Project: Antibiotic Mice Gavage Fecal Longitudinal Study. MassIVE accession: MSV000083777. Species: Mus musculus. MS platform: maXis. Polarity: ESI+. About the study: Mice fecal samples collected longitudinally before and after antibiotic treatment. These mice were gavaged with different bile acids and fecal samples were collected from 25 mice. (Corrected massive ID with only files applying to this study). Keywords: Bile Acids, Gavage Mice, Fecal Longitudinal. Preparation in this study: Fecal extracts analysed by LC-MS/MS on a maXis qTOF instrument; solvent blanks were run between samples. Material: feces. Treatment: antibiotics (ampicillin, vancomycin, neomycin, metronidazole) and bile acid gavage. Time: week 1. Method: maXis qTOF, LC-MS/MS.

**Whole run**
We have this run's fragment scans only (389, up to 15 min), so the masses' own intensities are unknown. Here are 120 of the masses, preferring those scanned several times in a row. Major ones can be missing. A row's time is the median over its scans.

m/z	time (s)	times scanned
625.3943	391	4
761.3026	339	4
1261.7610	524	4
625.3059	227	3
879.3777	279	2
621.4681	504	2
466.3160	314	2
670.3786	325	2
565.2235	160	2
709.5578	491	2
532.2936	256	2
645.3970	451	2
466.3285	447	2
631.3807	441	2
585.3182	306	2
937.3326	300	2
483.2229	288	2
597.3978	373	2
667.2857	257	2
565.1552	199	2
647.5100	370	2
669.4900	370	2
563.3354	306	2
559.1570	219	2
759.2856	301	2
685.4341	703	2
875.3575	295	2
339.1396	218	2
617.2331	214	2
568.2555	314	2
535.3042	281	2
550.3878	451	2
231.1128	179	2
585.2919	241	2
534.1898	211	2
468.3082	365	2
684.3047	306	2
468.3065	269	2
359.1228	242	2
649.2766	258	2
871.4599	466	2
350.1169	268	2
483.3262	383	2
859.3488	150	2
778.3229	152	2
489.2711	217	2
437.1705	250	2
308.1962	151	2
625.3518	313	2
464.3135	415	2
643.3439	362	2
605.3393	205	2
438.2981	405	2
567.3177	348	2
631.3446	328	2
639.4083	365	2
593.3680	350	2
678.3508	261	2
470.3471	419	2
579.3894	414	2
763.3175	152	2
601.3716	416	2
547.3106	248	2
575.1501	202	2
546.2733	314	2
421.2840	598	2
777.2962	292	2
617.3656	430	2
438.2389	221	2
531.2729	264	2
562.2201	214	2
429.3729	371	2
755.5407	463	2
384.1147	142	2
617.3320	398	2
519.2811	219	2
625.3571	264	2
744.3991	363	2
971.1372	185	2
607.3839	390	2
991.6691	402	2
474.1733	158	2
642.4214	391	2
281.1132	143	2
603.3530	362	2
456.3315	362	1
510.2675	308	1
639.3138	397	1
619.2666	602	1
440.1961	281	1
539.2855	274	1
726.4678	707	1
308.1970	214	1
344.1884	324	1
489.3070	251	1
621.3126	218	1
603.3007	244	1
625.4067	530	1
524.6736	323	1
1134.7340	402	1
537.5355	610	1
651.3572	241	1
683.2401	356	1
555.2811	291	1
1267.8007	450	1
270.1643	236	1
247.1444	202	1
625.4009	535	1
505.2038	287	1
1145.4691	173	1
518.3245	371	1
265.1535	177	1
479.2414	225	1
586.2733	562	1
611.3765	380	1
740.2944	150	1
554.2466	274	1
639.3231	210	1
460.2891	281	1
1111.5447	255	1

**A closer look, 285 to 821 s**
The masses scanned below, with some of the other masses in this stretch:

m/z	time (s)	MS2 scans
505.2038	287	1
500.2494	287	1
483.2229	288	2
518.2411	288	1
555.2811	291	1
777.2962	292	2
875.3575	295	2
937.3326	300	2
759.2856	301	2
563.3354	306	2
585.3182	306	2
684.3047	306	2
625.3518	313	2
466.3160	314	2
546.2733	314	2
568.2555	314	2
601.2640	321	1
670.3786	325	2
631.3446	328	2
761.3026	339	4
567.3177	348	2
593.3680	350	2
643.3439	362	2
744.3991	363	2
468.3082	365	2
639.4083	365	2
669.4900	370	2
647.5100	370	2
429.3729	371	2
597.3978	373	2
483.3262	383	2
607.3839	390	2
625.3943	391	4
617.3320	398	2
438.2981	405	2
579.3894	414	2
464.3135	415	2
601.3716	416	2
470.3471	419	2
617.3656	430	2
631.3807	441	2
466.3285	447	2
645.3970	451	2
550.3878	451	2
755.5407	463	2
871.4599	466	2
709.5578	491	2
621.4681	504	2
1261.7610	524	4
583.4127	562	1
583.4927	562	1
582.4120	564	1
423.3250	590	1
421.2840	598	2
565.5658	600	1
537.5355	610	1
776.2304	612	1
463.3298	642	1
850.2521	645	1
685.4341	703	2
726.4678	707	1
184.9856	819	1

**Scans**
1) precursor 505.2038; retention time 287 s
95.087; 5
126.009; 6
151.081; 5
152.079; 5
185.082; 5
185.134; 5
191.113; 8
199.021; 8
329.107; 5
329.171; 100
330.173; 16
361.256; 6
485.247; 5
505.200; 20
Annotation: Likely formula C24H34O10 ([M+Na]+, ion C24H34NaO10+). This ion alone may not settle the call.
Assigned peaks: 199.021 C6H8NaO6+; 329.171 C18H26NaO4+; 505.200 C24H34NaO10+ (precursor)

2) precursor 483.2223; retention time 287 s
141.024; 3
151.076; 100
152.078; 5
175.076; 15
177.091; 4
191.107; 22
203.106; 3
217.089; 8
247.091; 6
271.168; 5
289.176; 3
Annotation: Comes out with scan 1, and together they fit one molecule, C24H34O10, as [M+Na]+ there and [M+H]+ here. That would make the ion C24H35O10+.
Assigned peaks: 151.076 C9H11O2+; 175.076 C11H11O2+; 191.107 C12H15O2+; 271.168 C18H23O2+

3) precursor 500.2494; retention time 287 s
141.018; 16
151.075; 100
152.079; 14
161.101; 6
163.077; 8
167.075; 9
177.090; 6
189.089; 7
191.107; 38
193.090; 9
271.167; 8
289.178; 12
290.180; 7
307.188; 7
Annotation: Elutes with scan 1, and together they fit one molecule, C24H34O10, as [M+Na]+ there and [M+NH4]+ here. That would make the ion C24H38NO10+.
Assigned peaks: 141.018 C6H5O4+; 151.075 C9H11O2+; 177.090 C11H13O2+; 191.107 C12H15O2+; 289.178 C18H25O3+

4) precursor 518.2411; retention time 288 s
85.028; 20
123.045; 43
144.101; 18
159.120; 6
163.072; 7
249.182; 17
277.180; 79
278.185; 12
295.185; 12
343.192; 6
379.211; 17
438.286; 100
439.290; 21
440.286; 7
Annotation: Likely formula C24H39NO9S ([M+H]+, ion C24H40NO9S+).
Candidates for C24H39NO9S [M+H]+, with the chance of each: 0.22 C[N+](C)(C)CC(CC(=O)[O-])OC(=O)CCCCCCCCCCc1cc(O)cc(OS(=O)(=O)O)c1 (in silico); 0.78 other
Assigned peaks: 85.028 C4H5O2+; 123.045 C7H7O2+; 144.101 C7H14NO2+; 159.120 C9H19S+; 277.180 C17H25O3+; 379.211 C21H31O6+; 438.286 C24H40NO6+ (loss of SO3)

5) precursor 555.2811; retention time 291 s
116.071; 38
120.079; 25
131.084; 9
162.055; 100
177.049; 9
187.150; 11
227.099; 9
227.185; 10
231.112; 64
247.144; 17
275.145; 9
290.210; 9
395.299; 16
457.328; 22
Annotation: Likely formula C29H38N4O7 ([M+H]+, ion C29H39N4O7+). A better scan would help confirm this.
Candidates for C29H38N4O7 [M+H]+, with the chance of each: 0.11 CC(C)CC(N)C(=O)NC(C(=O)NC(Cc1ccccc1)C(=O)N1CCCC1C(=O)O)C(O)c1ccc(O)cc1 (in silico); 0.89 other
Assigned peaks: 116.071 C5H10NO2+; 162.055 C9H8NO2+; 227.099 C5H15N4O6+; 231.112 C13H15N2O2+; 247.144 C14H19N2O2+

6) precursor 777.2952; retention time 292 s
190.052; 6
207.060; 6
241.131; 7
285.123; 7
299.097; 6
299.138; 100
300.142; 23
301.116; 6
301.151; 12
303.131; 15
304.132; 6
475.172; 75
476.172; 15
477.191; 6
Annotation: Likely formula C39H44N4O13 ([M+H]+, ion C39H45N4O13+).
Assigned peaks: 207.060 C6H11N2O6+; 285.123 C16H17N2O3+; 299.138 C17H19N2O3+; 475.172 C23H27N2O9+; 476.172 C27H26NO7+

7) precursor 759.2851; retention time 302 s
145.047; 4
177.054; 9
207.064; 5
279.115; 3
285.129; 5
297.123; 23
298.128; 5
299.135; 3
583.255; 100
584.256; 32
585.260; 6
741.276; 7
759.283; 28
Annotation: Likely formula C39H42N4O12 ([M+H]+, ion C39H43N4O12+). Class: Tetrapyrroles and derivatives.
Assigned peaks: 177.054 C10H9O3+; 297.123 C17H17N2O3+; 583.255 C33H35N4O6+; 741.276 C39H41N4O11+ (loss of H2O); 759.283 C39H43N4O12+ (precursor)

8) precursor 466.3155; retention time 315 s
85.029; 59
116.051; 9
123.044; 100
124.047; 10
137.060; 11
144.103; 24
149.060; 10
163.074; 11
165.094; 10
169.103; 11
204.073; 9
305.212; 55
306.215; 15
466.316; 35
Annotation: Composition C26H44NO6+; not identified further.
Assigned peaks: 85.029 C4H5O2+; 123.044 C7H7O2+; 137.060 C8H9O2+; 149.060 C9H9O2+; 163.074 C10H11O2+; 305.212 C19H29O3+; 466.316 C26H44NO6+ (precursor)

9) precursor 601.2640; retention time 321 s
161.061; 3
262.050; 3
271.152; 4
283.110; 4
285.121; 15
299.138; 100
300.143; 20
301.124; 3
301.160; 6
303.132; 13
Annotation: Composition C33H37N4O7+; not identified further. Class: Tetrapyrroles and derivatives.
Assigned peaks: 299.138 C17H19N2O3+; 301.160 C22H21O+; 303.132 C16H19N2O4+

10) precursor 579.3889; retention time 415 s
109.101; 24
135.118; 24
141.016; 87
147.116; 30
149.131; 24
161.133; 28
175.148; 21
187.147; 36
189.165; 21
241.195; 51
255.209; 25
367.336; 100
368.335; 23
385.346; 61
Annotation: Composition C33H55O8+; not identified further.
Assigned peaks: 109.101 C8H13+; 135.118 C10H15+; 147.116 C11H15+; 161.133 C12H17+; 175.148 C13H19+; 187.147 C14H19+; 189.165 C14H21+; 241.195 C18H25+; 255.209 C19H27+; 367.336 C27H43+; 385.346 C27H45O+

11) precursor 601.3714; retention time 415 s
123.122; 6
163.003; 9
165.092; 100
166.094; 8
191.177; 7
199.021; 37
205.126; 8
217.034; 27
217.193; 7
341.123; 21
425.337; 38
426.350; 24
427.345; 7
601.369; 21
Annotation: Composition C33H54NaO8+; not identified further. Class: Steroids and steroid derivatives. This ion alone may not settle the call.
Assigned peaks: 165.092 C10H13O2+; 199.021 C6H8NaO6+; 217.034 C8H9O7+; 425.337 C27H46NaO2+; 426.350 C29H46O2+•; 601.369 C33H54NaO8+ (precursor)

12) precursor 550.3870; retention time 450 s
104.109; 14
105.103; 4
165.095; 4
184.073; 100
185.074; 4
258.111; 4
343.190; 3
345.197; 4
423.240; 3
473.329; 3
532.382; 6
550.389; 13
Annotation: Lipid LPC 20:1 (C28H56NO7P, [M+H]+); chains and positions are not fixed.
Assigned peaks: 184.073 C5H15NO4P+; 550.389 C28H57NO7P+ (precursor)

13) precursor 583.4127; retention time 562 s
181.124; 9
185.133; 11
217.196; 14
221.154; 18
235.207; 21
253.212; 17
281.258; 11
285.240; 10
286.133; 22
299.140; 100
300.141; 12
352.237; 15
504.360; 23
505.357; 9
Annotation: Tentative composition C40H55O3+.

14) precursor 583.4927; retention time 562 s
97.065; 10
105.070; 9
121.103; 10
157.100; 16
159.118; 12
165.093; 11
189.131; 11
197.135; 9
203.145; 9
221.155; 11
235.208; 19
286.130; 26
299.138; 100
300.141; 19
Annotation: By mass alone: 105.070 C8H9+. Formula: undetermined. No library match.

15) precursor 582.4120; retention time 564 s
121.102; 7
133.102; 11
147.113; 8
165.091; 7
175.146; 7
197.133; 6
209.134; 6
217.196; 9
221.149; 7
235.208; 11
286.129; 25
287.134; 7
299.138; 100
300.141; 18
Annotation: By mass alone: 121.102 C9H13+. Formula: undetermined. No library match.

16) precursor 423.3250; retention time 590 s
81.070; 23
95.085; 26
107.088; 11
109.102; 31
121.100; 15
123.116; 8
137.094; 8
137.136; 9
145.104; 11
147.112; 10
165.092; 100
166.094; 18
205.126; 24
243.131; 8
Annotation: Likely formula C29H42O2 ([M+H]+, ion C29H43O2+). A better scan would help confirm this.
Assigned peaks: 81.070 C6H9+; 95.085 C7H11+; 165.092 C10H13O2+

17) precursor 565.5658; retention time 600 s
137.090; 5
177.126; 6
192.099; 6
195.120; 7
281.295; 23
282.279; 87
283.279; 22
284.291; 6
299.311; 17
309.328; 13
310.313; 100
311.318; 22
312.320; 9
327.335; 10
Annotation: Tentative composition C36H73N2O2+. The call may need more than this one scan.

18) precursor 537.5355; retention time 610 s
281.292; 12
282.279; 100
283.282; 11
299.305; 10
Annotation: [M+H]+ of C34H68N2O2; a weak lead is N-[2-(hexadecanoylamino)ethyl]hexadecanamide, CCCCCCCCCCCCCCCC(=O)NCCNC(=O)CCCCCCCCCCCCCCC or something close to it. Class: Fatty Acyls. A better scan would help confirm this.
Assigned peaks: 282.279 C18H36NO+; 299.305 C18H39N2O+

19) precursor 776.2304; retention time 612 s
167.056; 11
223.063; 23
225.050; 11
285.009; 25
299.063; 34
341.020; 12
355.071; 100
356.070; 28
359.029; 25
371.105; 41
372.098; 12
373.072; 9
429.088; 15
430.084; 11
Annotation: Likely siloxane background ion.

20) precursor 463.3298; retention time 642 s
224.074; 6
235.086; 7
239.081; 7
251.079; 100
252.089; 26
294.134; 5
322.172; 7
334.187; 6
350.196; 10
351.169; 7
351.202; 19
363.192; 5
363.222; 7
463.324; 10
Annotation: Tentative composition C30H43N2O2+. A better scan would help confirm this.

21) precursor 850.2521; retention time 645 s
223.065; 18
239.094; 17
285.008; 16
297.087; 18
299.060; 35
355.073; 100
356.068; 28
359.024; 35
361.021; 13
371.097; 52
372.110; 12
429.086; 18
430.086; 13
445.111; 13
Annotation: Likely siloxane background ion.

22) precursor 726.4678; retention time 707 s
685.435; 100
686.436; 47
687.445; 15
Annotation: Ranked ion formulas (unconfirmed): C39H69NO9P+, score 0.09. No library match.

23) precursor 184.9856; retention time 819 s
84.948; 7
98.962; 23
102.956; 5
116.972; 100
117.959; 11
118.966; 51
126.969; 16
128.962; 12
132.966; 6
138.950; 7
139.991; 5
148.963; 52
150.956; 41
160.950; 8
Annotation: Likely inorganic or metal-containing ion.

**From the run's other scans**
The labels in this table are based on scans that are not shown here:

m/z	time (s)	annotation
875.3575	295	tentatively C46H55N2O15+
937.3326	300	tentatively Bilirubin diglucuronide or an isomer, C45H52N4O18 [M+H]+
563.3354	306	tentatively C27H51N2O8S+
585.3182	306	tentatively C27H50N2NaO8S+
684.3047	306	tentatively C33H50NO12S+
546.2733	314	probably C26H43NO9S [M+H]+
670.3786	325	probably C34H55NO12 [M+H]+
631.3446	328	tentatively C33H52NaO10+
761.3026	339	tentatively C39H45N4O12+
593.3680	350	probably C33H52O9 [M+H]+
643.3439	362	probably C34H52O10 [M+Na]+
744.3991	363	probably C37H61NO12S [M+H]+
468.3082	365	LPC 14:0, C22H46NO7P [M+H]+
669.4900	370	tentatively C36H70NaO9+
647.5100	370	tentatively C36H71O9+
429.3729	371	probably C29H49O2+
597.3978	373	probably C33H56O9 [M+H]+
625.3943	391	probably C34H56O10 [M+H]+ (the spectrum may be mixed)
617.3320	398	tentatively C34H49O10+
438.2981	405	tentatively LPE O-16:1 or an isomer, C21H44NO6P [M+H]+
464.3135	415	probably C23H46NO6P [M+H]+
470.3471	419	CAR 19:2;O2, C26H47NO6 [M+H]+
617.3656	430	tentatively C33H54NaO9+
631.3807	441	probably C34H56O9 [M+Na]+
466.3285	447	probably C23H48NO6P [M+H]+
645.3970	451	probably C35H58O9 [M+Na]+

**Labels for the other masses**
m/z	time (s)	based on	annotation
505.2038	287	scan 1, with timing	probably [M+Na]+ of the molecule that gives 483.2229 (C24H34O10)
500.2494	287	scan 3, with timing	probably [M+NH4]+ of the molecule that gives 483.2229 (C24H34O10)
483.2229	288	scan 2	probably C24H34O10 [M+H]+
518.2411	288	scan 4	probably C24H39NO9S [M+H]+
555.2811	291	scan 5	probably C29H38N4O7 [M+H]+
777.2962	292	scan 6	probably C39H44N4O13 [M+H]+
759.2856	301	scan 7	probably C39H42N4O12 [M+H]+
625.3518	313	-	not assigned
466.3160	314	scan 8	C26H44NO6+
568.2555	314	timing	probably [M+Na]+ of the molecule that gives 546.2733 (C26H43NO9S)
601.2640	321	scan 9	C33H37N4O7+
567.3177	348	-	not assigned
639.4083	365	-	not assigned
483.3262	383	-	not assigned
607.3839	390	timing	probably [M+H-H2O]+ of the molecule that gives 625.3943 (C34H56O10)
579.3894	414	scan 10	C33H55O8+
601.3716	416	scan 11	probably C33H54NaO8+
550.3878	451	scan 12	LPC 20:1, C28H56NO7P [M+H]+
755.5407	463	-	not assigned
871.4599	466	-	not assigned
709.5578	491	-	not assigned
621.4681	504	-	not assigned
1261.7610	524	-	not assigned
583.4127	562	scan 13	tentatively C40H55O3+
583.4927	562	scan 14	not assigned
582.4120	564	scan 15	not assigned
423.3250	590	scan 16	probably C29H42O2 [M+H]+
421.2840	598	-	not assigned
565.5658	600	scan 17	tentatively C36H73N2O2+
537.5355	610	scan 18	tentatively N-[2-(hexadecanoylamino)ethyl]hexadecanamide or an isomer, C34H68N2O2 [M+H]+, usually a lab contaminant
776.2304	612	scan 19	probably a siloxane background ion
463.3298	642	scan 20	tentatively C30H43N2O2+
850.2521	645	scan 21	probably a siloxane background ion
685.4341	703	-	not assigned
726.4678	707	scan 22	not assigned
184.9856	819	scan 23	probably an inorganic or metal-containing ion

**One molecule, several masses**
- At 288 s, 3 masses probably come from one molecule, C24H34O10: 483.2229 [M+H]+, 505.2038 [M+Na]+ and 500.2494 [M+NH4]+.
- At 314 s, 2 masses probably come from one molecule, C26H43NO9S: 546.2733 [M+H]+ and 568.2555 [M+Na]+.
- At 391 s, 2 masses probably come from one molecule, C34H56O10: 625.3943 [M+H]+ and 607.3839 [M+H-H2O]+.